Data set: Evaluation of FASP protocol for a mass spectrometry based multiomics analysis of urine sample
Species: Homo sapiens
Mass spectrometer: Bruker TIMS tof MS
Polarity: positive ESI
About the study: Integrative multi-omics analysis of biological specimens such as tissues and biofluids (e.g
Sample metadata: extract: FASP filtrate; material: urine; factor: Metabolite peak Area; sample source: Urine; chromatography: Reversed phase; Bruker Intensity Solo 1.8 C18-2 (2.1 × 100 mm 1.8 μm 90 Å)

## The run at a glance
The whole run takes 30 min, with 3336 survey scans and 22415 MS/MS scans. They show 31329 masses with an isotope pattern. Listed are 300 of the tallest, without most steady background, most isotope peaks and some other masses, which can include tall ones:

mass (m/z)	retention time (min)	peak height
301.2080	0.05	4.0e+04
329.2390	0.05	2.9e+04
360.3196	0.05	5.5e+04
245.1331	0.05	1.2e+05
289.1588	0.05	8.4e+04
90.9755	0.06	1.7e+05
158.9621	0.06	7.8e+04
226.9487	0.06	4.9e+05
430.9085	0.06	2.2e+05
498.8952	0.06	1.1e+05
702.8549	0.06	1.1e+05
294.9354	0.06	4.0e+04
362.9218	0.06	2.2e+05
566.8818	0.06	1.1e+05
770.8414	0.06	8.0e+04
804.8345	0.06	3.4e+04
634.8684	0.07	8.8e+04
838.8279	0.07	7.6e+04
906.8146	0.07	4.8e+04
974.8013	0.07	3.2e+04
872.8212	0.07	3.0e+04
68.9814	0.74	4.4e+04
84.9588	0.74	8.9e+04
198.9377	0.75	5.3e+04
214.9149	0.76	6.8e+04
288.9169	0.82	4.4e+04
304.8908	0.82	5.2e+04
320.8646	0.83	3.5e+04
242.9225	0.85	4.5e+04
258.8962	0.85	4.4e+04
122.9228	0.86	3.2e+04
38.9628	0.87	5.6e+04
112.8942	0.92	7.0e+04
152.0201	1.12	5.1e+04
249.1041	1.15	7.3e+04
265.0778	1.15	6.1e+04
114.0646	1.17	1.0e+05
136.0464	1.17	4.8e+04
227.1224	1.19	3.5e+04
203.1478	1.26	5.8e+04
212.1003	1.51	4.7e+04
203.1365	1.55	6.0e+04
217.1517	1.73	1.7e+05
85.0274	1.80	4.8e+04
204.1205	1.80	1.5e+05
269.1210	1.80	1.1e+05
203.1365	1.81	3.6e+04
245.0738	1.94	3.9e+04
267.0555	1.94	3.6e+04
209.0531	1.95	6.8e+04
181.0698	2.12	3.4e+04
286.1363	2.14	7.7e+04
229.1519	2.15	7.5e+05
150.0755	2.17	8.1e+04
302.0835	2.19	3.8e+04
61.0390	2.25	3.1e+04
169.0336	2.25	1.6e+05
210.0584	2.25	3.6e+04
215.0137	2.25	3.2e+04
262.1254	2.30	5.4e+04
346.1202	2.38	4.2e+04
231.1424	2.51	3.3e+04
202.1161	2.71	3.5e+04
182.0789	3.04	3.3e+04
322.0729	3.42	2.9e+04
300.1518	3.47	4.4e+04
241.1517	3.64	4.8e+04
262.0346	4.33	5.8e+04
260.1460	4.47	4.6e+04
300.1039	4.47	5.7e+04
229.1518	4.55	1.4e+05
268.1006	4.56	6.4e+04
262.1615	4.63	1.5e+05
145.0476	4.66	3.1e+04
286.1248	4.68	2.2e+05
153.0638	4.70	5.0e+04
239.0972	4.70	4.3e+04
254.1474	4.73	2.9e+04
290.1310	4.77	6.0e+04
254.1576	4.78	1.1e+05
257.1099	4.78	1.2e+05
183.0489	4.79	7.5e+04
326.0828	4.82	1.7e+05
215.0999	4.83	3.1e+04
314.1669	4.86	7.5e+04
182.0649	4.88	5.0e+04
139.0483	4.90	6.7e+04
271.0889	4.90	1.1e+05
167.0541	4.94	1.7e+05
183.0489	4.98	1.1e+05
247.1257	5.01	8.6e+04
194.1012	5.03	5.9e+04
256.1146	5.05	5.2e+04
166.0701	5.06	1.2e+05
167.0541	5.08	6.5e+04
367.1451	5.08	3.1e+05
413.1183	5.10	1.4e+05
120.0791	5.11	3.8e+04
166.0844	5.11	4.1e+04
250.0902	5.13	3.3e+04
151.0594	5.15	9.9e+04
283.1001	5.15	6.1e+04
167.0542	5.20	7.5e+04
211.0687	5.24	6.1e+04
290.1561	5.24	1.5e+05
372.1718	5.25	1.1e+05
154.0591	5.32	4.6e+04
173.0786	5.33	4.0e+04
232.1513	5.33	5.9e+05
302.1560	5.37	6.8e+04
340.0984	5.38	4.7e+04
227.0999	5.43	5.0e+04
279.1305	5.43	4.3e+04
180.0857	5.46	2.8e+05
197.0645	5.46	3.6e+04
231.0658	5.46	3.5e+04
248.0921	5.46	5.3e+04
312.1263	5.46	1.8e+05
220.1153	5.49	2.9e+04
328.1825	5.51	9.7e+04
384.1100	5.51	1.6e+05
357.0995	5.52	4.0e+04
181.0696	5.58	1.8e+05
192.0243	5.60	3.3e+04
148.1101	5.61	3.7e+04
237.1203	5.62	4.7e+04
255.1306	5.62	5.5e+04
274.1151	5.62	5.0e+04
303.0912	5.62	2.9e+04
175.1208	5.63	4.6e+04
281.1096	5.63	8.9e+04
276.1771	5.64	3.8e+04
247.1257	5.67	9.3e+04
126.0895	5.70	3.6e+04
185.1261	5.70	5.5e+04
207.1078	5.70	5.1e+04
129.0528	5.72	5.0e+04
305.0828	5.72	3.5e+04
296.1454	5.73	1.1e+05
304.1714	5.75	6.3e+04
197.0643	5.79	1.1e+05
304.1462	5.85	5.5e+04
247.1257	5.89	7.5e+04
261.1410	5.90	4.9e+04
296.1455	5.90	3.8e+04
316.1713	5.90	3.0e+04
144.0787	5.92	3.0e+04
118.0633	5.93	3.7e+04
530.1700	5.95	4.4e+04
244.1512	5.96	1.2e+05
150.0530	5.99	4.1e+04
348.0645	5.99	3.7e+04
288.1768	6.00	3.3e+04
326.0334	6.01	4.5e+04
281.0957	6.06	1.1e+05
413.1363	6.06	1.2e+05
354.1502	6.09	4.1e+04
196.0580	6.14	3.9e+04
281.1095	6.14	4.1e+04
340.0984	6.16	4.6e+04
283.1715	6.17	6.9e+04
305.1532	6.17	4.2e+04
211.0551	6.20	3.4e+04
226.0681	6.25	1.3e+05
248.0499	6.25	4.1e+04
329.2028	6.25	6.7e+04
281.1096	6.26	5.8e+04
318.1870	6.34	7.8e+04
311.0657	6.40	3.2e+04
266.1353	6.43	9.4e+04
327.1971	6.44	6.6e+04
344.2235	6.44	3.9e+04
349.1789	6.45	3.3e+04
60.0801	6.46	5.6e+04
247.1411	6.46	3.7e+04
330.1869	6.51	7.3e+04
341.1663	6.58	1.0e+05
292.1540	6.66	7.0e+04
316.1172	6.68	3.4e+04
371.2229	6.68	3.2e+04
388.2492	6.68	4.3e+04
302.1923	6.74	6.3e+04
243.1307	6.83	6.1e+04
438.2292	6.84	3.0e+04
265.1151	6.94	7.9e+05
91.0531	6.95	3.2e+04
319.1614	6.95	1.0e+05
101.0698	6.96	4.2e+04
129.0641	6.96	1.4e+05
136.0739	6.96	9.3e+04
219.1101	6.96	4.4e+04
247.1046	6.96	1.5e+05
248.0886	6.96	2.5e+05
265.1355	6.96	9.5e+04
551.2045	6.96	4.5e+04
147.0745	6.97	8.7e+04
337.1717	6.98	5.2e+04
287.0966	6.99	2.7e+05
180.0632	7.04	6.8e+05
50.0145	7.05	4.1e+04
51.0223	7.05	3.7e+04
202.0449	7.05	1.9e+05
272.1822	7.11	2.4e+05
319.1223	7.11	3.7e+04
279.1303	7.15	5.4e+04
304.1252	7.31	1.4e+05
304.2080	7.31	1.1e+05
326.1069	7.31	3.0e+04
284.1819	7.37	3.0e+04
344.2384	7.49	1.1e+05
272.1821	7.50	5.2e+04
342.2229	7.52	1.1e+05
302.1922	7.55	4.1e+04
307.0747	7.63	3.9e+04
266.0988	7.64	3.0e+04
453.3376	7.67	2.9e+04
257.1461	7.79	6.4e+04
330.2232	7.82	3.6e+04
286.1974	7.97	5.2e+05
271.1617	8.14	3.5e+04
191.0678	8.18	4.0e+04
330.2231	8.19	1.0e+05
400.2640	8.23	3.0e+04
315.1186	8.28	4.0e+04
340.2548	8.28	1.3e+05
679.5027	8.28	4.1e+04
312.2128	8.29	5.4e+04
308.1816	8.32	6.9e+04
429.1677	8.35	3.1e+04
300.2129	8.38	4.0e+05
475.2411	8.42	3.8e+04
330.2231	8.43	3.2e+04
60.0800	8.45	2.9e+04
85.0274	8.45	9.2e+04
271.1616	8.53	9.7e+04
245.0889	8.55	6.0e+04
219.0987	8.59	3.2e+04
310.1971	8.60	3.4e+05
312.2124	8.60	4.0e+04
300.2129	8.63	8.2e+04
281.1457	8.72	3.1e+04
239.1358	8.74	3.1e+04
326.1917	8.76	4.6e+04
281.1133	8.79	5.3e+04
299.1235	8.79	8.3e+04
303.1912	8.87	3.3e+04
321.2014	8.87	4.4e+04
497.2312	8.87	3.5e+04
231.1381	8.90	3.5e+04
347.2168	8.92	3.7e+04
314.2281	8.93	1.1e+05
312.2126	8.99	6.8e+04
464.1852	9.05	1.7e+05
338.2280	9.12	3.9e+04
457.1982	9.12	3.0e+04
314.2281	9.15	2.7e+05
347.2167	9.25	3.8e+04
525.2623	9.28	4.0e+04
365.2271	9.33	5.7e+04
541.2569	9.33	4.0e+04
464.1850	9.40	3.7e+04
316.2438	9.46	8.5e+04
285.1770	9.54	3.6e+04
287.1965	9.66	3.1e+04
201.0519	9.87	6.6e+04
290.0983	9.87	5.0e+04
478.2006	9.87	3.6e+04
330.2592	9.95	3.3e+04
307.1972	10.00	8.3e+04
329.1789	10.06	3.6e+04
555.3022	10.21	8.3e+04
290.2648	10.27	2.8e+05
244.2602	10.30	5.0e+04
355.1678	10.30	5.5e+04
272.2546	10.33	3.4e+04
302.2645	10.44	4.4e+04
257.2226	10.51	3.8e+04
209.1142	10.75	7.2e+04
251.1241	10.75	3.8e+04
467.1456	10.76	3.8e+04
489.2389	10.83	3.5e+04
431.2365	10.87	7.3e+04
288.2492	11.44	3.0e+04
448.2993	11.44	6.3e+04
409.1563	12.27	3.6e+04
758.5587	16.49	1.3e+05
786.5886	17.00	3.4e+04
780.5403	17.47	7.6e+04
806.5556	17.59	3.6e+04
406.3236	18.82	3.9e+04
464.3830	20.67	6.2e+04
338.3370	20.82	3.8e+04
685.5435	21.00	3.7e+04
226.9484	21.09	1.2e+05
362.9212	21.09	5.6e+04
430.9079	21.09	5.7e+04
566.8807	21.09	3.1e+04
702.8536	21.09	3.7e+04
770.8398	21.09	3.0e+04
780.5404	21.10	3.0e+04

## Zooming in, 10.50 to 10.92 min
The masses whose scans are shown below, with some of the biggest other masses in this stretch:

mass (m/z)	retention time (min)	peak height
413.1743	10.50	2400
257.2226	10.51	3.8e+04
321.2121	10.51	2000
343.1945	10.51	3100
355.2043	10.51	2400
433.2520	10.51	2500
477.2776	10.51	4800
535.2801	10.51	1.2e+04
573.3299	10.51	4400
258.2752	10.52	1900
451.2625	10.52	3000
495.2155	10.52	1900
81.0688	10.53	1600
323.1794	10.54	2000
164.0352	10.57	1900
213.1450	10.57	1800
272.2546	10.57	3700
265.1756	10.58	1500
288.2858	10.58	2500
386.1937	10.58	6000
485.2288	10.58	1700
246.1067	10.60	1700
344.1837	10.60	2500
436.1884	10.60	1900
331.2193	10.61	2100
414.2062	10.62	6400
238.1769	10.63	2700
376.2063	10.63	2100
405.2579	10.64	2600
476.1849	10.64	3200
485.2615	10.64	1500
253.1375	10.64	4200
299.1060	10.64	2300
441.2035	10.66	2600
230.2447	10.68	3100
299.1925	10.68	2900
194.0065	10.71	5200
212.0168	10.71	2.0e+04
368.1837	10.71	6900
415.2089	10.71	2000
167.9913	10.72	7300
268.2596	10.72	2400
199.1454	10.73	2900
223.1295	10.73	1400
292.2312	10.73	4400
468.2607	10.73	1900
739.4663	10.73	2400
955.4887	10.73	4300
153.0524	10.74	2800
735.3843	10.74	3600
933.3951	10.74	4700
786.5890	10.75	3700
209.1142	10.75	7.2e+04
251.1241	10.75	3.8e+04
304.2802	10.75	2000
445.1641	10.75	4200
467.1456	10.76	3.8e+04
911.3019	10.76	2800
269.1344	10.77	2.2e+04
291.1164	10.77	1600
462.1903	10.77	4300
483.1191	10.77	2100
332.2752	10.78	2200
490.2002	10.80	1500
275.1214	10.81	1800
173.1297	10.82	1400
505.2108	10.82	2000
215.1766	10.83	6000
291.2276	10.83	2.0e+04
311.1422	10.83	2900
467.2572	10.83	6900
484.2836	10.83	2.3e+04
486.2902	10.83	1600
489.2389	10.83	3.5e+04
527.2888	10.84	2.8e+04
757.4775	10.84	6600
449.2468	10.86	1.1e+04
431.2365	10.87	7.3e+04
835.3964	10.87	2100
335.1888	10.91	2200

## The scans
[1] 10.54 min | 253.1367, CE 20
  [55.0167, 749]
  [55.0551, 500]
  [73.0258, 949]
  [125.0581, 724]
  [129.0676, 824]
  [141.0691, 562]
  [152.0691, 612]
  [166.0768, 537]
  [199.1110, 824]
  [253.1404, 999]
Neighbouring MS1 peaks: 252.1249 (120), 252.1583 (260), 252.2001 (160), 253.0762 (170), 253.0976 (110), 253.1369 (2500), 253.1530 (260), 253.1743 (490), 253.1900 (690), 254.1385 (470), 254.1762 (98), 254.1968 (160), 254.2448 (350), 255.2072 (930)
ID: Low-mass fragments fit 55.0551 C4H7+, 55.0167 C3H3O+.

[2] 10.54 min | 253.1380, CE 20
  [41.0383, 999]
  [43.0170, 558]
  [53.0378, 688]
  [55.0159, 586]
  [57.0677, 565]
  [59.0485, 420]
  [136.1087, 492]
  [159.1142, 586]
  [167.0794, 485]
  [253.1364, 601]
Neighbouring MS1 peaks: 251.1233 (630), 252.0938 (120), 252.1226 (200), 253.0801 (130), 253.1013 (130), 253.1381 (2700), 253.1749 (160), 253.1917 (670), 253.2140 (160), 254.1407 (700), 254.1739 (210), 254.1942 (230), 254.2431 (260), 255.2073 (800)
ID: Low-mass fragments fit 59.0485 C3H7O+, 57.0677 C4H9+, 55.0159 C3H3O+, 43.0170 C2H3O+, 41.0383 C3H5+.

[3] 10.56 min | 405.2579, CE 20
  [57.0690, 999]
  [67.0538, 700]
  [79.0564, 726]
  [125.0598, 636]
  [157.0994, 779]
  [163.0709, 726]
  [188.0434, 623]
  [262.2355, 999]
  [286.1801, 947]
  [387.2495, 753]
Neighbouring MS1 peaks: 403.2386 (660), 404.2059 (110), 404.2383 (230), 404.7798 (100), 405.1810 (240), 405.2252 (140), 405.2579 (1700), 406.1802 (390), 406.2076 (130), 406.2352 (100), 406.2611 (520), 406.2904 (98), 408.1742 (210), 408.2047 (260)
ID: Precursor loses H2O to 387.2495. Formula candidates: C19H37N2O7+, score 0.59. The first would be C19H36N2O7 as [M+H]+. Under C19H37N2O7+: assigned ions: 387.2495 C19H35N2O6+, 286.1801 C18H24NO2+, 262.2355 C14H32NO3+, 163.0709 C5H11N2O4+, 157.0994 C12H13+, 125.0598 C7H9O2+, 67.0538 C5H7+, 57.0690 C4H9+.

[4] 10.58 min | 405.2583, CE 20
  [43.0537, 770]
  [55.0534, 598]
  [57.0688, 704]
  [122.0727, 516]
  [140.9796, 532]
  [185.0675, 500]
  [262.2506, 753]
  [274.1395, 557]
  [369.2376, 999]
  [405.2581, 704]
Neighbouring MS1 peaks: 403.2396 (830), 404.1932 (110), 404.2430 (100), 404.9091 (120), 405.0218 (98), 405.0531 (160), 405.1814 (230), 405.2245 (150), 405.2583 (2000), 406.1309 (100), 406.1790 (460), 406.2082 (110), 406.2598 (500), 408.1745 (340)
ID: Precursor loses 2 H2O to 369.2376. Low-mass fragments fit 57.0688 C4H9+, 55.0534 C4H7+, 43.0537 C3H7+.

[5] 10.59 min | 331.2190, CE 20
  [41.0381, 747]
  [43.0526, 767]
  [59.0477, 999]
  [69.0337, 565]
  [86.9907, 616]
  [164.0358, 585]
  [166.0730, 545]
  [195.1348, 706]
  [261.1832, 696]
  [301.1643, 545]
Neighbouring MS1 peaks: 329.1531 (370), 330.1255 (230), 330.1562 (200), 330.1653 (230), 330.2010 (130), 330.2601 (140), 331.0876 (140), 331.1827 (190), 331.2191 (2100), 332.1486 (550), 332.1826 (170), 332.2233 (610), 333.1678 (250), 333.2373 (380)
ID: Low-mass fragments fit 59.0477 C3H7O+, 43.0526 C3H7+, 41.0381 C3H5+.

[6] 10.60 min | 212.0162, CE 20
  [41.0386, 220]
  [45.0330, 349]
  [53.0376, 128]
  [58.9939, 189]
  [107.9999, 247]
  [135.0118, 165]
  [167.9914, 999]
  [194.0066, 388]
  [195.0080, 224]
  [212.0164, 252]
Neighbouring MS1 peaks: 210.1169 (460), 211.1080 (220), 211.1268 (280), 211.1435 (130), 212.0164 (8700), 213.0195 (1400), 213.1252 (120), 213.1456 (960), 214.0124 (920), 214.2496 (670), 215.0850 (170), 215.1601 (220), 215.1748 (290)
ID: [M+H]+ of C9H9NOS2; best candidate, uncertain: 2-(1,3-benzothiazol-2-ylsulfanyl)ethanol, OCCSc1nc2ccccc2s1.
Chance of each structure for C9H9NOS2 [M+H]+: 2-(1,3-benzothiazol-2-ylsulfanyl)ethanol, OCCSc1nc2ccccc2s1: 61%; none of these: 39%
Peak assignments: 41.0386: C3H5+; 45.0330: C2H5O+; 53.0376: C4H5+; 58.9939: C2H3S+; 167.9914: C7H6NS2+; 194.0066: C9H8NS2+; 212.0164: C9H10NOS2+ precursor

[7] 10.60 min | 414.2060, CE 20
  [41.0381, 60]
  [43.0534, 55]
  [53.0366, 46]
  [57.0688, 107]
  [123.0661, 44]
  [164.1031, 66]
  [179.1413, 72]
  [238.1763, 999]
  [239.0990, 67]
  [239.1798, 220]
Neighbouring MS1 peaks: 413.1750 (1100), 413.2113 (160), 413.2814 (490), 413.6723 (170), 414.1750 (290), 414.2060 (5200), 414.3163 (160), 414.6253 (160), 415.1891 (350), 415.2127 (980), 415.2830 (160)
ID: Precursor loses C6H8O6 to 238.1763. Low-mass fragments fit 57.0688 C4H9+, 43.0534 C3H7+, 41.0381 C3H5+.

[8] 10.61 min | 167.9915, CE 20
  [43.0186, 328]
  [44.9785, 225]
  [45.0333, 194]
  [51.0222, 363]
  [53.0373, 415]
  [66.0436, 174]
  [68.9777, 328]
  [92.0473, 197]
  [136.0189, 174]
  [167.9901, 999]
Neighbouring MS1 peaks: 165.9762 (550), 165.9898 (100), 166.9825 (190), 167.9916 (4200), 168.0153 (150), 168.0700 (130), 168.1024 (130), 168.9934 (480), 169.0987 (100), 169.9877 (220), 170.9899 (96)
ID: Elutes with scan 6, which has this ion among its fragments, so it may be a piece broken off in the ion source. Going by this scan only: Low-mass fragments fit 43.0186 C2H3O+.

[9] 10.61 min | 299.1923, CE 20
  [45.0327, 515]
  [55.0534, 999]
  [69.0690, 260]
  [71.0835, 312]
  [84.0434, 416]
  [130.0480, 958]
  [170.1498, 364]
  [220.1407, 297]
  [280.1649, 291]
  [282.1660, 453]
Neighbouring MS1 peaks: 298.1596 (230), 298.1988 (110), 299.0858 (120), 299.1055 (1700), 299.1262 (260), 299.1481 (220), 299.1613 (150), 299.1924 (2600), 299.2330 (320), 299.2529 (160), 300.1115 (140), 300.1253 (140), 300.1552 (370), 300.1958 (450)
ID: Ion formula C15H27N2O4+; adduct and structure open. This scan alone may not settle the call. The spectrum may be mixed.
Peak assignments: 45.0327: C2H5O+; 55.0534: C4H7+; 69.0690: C5H9+; 71.0835: C5H11+; 84.0434: C4H6NO+; 130.0480: C5H8NO3+; 282.1660: C15H24NO4+

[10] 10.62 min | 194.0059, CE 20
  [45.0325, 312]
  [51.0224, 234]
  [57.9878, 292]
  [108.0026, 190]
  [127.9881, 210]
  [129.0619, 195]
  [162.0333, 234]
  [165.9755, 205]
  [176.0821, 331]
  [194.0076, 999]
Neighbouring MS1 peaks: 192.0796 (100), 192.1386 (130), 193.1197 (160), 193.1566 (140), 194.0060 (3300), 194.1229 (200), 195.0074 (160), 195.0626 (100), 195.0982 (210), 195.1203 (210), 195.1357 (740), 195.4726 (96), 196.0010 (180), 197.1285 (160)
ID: Elutes with scan 6, and together they fit one molecule, C9H9NOS2, as [M+H]+ there and [M+H-H2O]+ here. So this ion is probably C9H8NS2+.

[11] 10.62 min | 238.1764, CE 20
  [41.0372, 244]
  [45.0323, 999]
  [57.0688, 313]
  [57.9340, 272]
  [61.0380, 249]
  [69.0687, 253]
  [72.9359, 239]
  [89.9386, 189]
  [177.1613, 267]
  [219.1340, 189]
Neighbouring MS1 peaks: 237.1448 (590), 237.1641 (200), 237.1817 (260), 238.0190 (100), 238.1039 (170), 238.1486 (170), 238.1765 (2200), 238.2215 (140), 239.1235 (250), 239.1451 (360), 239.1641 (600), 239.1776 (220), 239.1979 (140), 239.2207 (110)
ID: Tentative composition C14H24NO2+. This scan alone may not settle the call.
Chance of each structure for C14H23NO2 [M+H]+: Piroctone, Cc1cc(CC(C)CC(C)(C)C)n(O)c(=O)c1: 13%; none of these: 87%
Peak assignments: 41.0372: C3H5+; 45.0323: C2H5O+; 57.0688: C4H9+; 69.0687: C5H9+; 177.1613: C13H21+

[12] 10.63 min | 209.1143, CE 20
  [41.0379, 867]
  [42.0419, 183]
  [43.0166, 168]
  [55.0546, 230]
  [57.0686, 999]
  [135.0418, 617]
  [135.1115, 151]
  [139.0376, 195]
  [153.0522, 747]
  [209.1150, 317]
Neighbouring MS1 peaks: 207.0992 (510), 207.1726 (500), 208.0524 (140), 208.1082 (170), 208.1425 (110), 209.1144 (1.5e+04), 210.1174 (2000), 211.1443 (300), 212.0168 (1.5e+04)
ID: Tentative composition C12H17O3+.
Peak assignments: 41.0379: C3H5+; 43.0166: C2H3O+; 55.0546: C4H7+; 57.0686: C4H9+; 135.0418: C8H7O2+; 139.0376: C7H7O3+; 153.0522: C8H9O3+; 209.1150: C12H17O3+ precursor

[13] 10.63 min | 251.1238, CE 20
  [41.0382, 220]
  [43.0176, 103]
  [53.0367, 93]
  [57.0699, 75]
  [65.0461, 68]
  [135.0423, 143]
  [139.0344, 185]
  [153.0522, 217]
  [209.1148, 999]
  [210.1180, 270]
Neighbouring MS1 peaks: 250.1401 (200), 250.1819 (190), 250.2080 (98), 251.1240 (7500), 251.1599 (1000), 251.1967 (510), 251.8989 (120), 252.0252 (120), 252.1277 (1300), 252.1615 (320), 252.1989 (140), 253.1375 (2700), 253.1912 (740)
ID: Tentative composition C14H19O4+. This scan alone may not settle the call.
Peak assignments: 41.0382: C3H5+; 43.0176: C2H3O+; 53.0367: C4H5+; 57.0699: C4H9+; 135.0423: C8H7O2+; 153.0522: C8H9O3+; 209.1148: C12H17O3+

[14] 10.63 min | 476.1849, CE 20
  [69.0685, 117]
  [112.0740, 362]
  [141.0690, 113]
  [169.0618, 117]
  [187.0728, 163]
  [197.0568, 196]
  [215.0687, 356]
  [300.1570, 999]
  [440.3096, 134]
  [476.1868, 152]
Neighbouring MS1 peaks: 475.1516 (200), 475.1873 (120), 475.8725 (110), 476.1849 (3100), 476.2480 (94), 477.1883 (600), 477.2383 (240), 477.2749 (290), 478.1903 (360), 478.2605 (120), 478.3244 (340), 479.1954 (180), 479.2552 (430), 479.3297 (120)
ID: Precursor loses C6H8O6 to 300.1570. Low-mass fragments fit 69.0685 C5H9+.

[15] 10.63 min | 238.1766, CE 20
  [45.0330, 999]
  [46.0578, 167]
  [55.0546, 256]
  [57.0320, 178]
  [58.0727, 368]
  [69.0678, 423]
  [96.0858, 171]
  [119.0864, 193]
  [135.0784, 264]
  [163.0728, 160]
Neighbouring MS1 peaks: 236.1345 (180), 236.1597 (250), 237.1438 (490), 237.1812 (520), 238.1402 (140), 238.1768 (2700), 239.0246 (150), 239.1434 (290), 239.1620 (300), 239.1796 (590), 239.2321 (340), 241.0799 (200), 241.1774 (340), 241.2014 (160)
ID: Tentative composition C14H24NO2+. This scan alone may not settle the call.
Chance of each structure for C14H23NO2 [M+H]+: Piroctone, Cc1cc(CC(C)CC(C)(C)C)n(O)c(=O)c1: 13%; none of these: 87%
Peak assignments: 45.0330: C2H5O+; 55.0546: C4H7+; 57.0320: C3H5O+; 69.0678: C5H9+; 119.0864: C9H11+; 135.0784: C9H11O+

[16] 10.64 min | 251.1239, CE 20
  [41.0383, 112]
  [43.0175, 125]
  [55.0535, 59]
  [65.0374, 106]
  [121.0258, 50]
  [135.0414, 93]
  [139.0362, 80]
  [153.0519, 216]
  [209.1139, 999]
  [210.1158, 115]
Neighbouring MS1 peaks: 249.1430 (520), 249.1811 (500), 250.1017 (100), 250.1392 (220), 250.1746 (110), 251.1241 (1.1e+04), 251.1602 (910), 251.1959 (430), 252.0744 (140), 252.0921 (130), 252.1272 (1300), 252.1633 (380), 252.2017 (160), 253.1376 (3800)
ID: Tentative composition C14H19O4+. This scan alone may not settle the call.
Peak assignments: 41.0383: C3H5+; 43.0175: C2H3O+; 55.0535: C4H7+; 65.0374: C5H5+; 209.1139: C12H17O3+

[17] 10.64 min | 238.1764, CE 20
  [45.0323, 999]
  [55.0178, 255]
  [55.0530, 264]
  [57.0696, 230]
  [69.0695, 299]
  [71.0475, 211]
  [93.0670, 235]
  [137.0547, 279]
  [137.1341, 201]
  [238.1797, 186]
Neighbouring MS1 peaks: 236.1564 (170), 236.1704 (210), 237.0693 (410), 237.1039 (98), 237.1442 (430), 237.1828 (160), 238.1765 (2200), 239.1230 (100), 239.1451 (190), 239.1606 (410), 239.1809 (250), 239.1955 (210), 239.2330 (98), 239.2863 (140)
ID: Tentative composition C14H24NO2+. This scan alone may not settle the call.
Chance of each structure for C14H23NO2 [M+H]+: Piroctone, Cc1cc(CC(C)CC(C)(C)C)n(O)c(=O)c1: 13%; none of these: 87%
Peak assignments: 45.0323: C2H5O+; 55.0178: C3H3O+; 55.0530: C4H7+; 57.0696: C4H9+; 69.0695: C5H9+; 71.0475: C4H7O+; 238.1797: C14H24NO2+ precursor

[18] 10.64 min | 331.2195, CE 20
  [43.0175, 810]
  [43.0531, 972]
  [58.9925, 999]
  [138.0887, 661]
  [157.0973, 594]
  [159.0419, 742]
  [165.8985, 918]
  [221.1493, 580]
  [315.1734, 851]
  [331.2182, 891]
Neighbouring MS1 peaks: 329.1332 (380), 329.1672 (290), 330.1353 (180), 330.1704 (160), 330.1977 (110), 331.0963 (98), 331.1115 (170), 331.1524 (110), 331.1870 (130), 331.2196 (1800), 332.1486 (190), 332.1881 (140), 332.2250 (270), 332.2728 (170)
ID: Low-mass fragments fit 43.0531 C3H7+, 43.0175 C2H3O+.

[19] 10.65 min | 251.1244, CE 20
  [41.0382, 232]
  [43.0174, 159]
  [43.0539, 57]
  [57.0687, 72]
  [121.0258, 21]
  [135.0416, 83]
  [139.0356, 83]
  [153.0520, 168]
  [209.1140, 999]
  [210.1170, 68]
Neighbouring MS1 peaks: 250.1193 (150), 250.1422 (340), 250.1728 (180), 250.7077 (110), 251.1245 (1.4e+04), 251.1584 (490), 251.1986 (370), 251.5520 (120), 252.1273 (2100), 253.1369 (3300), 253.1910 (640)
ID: Ion formula C14H19O4+; adduct and structure open. This scan alone may not settle the call.
Peak assignments: 41.0382: C3H5+; 43.0174: C2H3O+; 43.0539: C3H7+; 57.0687: C4H9+; 135.0416: C8H7O2+; 153.0520: C8H9O3+; 209.1140: C12H17O3+

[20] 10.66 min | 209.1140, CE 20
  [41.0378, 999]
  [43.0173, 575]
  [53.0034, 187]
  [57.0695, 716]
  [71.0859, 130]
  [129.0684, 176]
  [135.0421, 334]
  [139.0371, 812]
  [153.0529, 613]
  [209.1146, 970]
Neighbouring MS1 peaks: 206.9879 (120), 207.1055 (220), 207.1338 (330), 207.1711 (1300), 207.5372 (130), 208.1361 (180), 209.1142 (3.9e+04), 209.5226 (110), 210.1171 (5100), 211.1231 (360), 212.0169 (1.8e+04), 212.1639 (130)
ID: Elutes with scan 13, which has this ion among its fragments, so it may be a piece broken off in the ion source. From this scan alone: C12H17O3+; most likely C12H16O3 as [M+H]+. No structure assigned.
Peak assignments: 41.0378: C3H5+; 43.0173: C2H3O+; 53.0034: C3HO+; 57.0695: C4H9+; 71.0859: C5H11+; 129.0684: C10H9+; 135.0421: C8H7O2+; 139.0371: C7H7O3+; 153.0529: C8H9O3+; 209.1146: C12H17O3+ precursor

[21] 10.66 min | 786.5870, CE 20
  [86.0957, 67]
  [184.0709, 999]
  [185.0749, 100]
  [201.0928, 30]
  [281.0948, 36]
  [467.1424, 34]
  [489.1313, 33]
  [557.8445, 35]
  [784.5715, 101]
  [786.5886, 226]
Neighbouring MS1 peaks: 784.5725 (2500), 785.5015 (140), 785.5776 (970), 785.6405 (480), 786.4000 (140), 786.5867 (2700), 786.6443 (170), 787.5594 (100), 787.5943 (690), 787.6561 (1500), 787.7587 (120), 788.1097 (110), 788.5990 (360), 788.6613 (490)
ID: Tentative composition C44H85NO8P+. Likely class: Glycerophospholipids. This scan alone may not settle the call.
Peak assignments: 86.0957: C5H12N+; 184.0709: C5H15NO4P+; 786.5886: C44H85NO8P+ precursor

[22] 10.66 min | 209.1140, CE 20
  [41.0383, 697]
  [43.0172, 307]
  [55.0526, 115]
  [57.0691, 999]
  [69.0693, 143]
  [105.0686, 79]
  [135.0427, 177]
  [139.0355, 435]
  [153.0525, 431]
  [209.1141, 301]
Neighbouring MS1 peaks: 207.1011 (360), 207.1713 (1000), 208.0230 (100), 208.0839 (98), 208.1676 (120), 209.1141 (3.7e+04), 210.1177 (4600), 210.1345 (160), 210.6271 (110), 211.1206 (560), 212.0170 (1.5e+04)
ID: Elutes with scan 13, whose fragments include this mass, so it may be a piece formed before the scan. Without that clue: C12H17O3+; most likely C12H16O3 as [M+H]+. No structure assigned.
Peak assignments: 41.0383: C3H5+; 43.0172: C2H3O+; 55.0526: C4H7+; 57.0691: C4H9+; 69.0693: C5H9+; 105.0686: C8H9+; 135.0427: C8H7O2+; 153.0525: C8H9O3+; 209.1141: C12H17O3+ precursor

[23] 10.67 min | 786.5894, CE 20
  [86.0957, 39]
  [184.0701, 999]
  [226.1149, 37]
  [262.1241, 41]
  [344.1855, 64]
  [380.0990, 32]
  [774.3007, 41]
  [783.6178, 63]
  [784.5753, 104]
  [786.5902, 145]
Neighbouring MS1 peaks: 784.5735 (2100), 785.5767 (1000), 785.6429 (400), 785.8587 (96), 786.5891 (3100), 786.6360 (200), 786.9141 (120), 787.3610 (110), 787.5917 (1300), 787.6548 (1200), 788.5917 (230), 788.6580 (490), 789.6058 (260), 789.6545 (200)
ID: Ion formula C44H85NO8P+; adduct and structure open. This scan alone may not settle the call.

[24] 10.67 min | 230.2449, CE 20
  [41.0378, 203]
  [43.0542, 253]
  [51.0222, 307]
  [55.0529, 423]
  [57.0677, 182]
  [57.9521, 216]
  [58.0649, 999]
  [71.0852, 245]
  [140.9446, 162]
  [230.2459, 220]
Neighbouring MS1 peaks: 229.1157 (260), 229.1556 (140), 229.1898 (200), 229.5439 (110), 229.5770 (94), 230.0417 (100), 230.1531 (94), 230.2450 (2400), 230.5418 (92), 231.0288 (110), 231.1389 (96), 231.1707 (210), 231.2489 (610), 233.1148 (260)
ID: C14H32NO+; most likely C14H31NO as [M+H]+. No structure assigned.
Chance of each structure for C14H31NO [M+H]+: 3-undecoxypropan-1-amine, CCCCCCCCCCCOCCCN (in silico): 12%; none of these: 88%
Peak assignments: 41.0378: C3H5+; 43.0542: C3H7+; 55.0529: C4H7+; 57.0677: C4H9+; 58.0649: C3H8N+; 71.0852: C5H11+; 230.2459: C14H32NO+ precursor

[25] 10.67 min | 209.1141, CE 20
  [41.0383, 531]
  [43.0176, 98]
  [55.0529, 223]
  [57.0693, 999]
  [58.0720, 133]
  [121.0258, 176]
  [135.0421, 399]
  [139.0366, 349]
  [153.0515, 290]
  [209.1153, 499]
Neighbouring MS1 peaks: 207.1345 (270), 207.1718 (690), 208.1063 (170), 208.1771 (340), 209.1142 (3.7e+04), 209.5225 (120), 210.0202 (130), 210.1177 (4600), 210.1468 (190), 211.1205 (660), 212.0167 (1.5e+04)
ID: Comes out with scan 13, which has this ion among its fragments, so it may be a piece formed before the scan. Without that clue: C12H17O3+; most likely C12H16O3 as [M+H]+. No structure assigned.
Peak assignments: 41.0383: C3H5+; 43.0176: C2H3O+; 55.0529: C4H7+; 57.0693: C4H9+; 135.0421: C8H7O2+; 139.0366: C7H7O3+; 209.1153: C12H17O3+ precursor

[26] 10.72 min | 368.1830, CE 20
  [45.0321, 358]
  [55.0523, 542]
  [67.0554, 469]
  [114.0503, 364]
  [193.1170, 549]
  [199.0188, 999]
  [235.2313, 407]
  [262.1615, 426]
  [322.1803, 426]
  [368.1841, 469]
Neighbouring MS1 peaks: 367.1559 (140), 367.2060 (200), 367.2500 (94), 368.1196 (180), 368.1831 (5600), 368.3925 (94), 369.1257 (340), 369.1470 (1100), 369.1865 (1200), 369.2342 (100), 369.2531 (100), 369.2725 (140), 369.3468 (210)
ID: Precursor loses CH2O2 to 322.1803. Low-mass fragments fit 67.0554 C5H7+, 55.0523 C4H7+, 45.0321 C2H5O+. Formula candidates: C14H30N3O6S+, score 0.14.

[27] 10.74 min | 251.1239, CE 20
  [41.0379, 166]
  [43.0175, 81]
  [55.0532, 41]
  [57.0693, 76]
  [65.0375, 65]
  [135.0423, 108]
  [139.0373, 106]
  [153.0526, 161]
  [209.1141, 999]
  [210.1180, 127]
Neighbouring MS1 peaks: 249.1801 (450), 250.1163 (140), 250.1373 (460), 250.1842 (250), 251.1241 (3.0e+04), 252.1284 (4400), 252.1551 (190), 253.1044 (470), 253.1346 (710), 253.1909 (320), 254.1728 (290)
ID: C14H19O4+; most likely C14H18O4 as [M+H]+. No structure assigned. This scan alone may not settle the call.
Peak assignments: 41.0379: C3H5+; 43.0175: C2H3O+; 55.0532: C4H7+; 57.0693: C4H9+; 65.0375: C5H5+; 135.0423: C8H7O2+; 139.0373: C7H7O3+; 153.0526: C8H9O3+; 209.1141: C12H17O3+

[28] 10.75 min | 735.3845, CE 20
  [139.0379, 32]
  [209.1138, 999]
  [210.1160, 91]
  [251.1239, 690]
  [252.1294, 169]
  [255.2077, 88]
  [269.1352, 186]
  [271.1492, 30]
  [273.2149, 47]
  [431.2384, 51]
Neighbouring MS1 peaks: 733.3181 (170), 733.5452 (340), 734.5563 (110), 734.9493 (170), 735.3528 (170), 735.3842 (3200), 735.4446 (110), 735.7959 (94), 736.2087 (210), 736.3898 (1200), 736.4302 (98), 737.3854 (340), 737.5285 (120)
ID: Unassigned.

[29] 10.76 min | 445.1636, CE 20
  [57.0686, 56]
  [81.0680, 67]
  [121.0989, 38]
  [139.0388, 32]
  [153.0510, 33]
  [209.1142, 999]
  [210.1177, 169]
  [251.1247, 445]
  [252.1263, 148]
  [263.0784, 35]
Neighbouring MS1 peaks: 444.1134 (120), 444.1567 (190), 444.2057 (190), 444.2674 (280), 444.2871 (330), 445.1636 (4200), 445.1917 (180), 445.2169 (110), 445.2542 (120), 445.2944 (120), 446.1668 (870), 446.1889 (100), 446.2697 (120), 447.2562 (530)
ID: C20H29O11+; most likely C20H28O11 as [M+H]+. No structure assigned. This scan alone may not settle the call.
Chance of each structure for C20H28O11 [M+H]+: CCCCCc1oc(CCC(=O)OC2OC(C(=O)O)C(O)C(O)C2O)c(C(=O)O)c1C (in silico): 10%; none of these: 90%
Peak assignments: 57.0686: C4H9+; 81.0680: C6H9+; 209.1142: C12H17O3+; 251.1247: C14H19O4+

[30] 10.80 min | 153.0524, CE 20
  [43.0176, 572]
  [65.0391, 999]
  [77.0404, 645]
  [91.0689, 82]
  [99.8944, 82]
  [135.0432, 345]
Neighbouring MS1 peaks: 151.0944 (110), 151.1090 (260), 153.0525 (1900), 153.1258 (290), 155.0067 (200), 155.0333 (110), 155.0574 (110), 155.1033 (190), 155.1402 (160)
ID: Tentative composition C8H9O3+.
Peak assignments: 43.0176: C2H3O+; 65.0391: C5H5+; 135.0432: C8H7O2+

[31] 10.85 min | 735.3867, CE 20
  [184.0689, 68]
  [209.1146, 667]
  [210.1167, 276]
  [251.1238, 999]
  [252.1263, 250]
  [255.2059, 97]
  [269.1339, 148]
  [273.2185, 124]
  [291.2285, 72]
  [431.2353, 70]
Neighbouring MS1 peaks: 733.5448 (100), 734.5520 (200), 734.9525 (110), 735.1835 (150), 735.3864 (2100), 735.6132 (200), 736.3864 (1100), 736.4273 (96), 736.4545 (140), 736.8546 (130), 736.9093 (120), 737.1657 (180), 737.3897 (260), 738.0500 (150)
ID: Unknown.

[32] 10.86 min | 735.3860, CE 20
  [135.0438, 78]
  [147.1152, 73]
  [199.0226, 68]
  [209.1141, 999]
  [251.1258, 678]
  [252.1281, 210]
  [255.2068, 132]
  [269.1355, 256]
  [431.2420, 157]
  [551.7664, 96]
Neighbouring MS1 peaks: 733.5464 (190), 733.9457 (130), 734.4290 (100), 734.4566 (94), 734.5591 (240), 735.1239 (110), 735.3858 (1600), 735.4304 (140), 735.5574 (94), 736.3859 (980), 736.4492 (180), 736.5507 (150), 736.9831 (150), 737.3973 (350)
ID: Unknown.

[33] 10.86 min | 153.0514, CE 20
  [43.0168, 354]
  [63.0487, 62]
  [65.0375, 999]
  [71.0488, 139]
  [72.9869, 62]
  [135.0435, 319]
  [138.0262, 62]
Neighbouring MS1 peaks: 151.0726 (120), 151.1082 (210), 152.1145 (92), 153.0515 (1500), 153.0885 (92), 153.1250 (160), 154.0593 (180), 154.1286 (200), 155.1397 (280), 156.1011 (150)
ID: Tentative composition C8H9O3+.
Peak assignments: 43.0168: C2H3O+; 65.0375: C5H5+; 71.0488: C4H7O+; 135.0435: C8H7O2+

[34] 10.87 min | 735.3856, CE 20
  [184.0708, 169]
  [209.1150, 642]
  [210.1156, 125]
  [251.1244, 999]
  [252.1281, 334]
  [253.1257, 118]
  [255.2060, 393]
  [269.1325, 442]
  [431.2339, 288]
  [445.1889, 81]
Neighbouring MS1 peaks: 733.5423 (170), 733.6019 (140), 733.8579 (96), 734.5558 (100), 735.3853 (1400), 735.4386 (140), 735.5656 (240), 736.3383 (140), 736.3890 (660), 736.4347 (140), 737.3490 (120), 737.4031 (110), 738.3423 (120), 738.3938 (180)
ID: Unassigned.

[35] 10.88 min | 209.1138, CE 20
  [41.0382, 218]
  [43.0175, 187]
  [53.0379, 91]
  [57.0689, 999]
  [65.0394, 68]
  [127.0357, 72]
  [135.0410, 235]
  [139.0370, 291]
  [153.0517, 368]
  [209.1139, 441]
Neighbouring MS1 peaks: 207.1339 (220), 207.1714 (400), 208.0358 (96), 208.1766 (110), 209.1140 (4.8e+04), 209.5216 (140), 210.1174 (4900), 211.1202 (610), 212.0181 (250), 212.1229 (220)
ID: Appears at about the same time as scan 27, whose fragments include this mass, so it may be a piece broken off in the ion source. Without that clue: C12H17O3+; most likely C12H16O3 as [M+H]+. No structure assigned.
Peak assignments: 41.0382: C3H5+; 43.0175: C2H3O+; 53.0379: C4H5+; 57.0689: C4H9+; 65.0394: C5H5+; 139.0370: C7H7O3+; 209.1139: C12H17O3+ precursor

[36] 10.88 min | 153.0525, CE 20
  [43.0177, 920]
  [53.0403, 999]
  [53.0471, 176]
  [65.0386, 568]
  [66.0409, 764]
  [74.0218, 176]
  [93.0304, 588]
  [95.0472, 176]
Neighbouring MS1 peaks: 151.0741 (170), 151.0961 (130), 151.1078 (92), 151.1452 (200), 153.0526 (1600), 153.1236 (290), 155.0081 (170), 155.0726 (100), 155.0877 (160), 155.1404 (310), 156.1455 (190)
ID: Tentative composition C8H9O3+. Possibly formed in the source. Much of the strong signal is not assigned to this ion.

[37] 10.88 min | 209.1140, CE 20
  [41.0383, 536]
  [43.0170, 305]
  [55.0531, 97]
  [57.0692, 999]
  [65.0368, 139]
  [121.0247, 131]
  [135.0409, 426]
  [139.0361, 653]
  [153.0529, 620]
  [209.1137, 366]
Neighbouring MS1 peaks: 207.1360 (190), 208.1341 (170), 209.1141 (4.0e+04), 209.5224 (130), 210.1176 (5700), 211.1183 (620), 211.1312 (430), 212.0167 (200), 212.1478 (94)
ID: Appears at about the same time as scan 27, whose fragments include this mass, so it may be a piece formed before the scan. Without that clue: C12H17O3+; most likely C12H16O3 as [M+H]+. No structure assigned.
Peak assignments: 41.0383: C3H5+; 43.0170: C2H3O+; 55.0531: C4H7+; 57.0692: C4H9+; 65.0368: C5H5+; 153.0529: C8H9O3+; 209.1137: C12H17O3+ precursor

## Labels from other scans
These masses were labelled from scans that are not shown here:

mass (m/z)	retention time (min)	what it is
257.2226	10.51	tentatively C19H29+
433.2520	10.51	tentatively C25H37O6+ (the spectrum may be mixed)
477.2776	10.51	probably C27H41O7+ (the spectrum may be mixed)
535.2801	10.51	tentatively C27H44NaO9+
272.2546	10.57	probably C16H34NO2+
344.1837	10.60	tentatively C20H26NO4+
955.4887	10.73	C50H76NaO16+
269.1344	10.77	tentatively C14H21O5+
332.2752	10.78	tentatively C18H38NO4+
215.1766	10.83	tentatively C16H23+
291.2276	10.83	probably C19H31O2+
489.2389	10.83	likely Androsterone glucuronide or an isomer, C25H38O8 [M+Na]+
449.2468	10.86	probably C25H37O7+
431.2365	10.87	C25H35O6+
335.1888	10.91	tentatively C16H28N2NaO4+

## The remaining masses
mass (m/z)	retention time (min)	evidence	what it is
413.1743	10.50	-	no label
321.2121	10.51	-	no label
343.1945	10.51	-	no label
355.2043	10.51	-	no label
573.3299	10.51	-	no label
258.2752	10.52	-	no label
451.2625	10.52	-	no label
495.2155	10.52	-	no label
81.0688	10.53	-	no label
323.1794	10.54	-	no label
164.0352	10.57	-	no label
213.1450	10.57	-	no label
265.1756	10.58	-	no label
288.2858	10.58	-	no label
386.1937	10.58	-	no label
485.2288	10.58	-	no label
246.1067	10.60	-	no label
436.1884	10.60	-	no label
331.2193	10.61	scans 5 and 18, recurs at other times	no label (perhaps background, or a peak's tail)
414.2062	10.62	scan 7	no label
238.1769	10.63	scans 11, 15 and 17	tentatively C14H24NO2+
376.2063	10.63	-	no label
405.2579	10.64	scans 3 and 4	no label
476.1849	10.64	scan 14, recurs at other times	no label (perhaps background, or a peak's tail)
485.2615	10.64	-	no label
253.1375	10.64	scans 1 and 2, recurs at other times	no label (perhaps background, or a peak's tail)
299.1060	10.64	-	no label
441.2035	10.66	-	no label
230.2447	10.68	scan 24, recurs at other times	probably C14H31NO [M+H]+ (perhaps background, or a peak's tail)
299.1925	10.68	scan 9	probably C15H27N2O4+ (the spectrum may be mixed)
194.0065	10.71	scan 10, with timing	probably [M+H-H2O]+ of the molecule that gives 212.0168 (tentatively 2-(1,3-benzothiazol-2-ylsulfanyl)ethanol), usually a lab contaminant
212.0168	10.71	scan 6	tentatively 2-(1,3-benzothiazol-2-ylsulfanyl)ethanol, C9H9NOS2 [M+H]+, usually a lab contaminant
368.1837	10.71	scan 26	no label
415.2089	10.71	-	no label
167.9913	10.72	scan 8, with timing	probably an in-source fragment of the molecule that gives 212.0168 (tentatively 2-(1,3-benzothiazol-2-ylsulfanyl)ethanol), usually a lab contaminant
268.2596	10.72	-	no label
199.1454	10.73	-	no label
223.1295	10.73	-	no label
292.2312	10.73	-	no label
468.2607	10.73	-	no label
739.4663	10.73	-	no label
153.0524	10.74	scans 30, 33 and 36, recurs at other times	tentatively C8H9O3+ (perhaps background, or a peak's tail)
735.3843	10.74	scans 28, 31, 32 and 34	no label
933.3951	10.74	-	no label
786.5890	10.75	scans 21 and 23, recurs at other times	tentatively C44H85NO8P+ (perhaps background, or a peak's tail)
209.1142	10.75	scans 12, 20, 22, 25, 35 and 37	probably C12H16O3 [M+H]+
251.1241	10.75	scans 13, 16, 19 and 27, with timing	probably [M+H-H2O]+ of the molecule that gives 269.1344 (tentatively C14H20O5)
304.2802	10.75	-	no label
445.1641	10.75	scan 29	probably C20H28O11 [M+H]+
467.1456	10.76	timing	probably [M+Na]+ of the molecule that gives 445.1641 (C20H28O11)
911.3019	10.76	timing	probably [2M+Na]+ of the molecule that gives 445.1641 (C20H28O11)
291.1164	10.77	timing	probably [M+Na]+ of the molecule that gives 269.1344 (tentatively C14H20O5)
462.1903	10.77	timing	probably [M+NH4]+ of the molecule that gives 445.1641 (C20H28O11)
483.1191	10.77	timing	probably [M+K]+ of the molecule that gives 445.1641 (C20H28O11)
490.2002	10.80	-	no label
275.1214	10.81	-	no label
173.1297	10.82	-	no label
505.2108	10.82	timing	probably [M+K]+ of the molecule that gives 489.2389 (likely Androsterone glucuronide or an isomer)
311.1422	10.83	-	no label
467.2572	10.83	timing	probably [M+H]+ of the molecule that gives 489.2389 (likely Androsterone glucuronide or an isomer)
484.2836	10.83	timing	probably [M+NH4]+ of the molecule that gives 489.2389 (likely Androsterone glucuronide or an isomer)
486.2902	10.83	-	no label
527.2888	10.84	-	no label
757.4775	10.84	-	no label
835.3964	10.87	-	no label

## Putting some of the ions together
- At 10.71 min, 3 masses probably come from one molecule, tentatively 2-(1,3-benzothiazol-2-ylsulfanyl)ethanol (C9H9NOS2), usually a lab contaminant: 212.0168 [M+H]+, 194.0065 [M+H-H2O]+ and 167.9913 fragment.
- At 10.75 min, 5 masses probably come from one molecule, C20H28O11: 445.1641 [M+H]+, 467.1456 [M+Na]+, 462.1903 [M+NH4]+, 483.1191 [M+K]+ and 911.3019 [2M+Na]+.
- At 10.77 min, 3 masses probably come from one molecule, C14H20O5: 269.1344 [M+H]+, 291.1164 [M+Na]+ and 251.1241 [M+H-H2O]+.
- At 10.83 min, 4 masses probably come from one molecule, likely Androsterone glucuronide or an isomer (C25H38O8): 489.2389 [M+Na]+, 467.2572 [M+H]+, 484.2836 [M+NH4]+ and 505.2108 [M+K]+.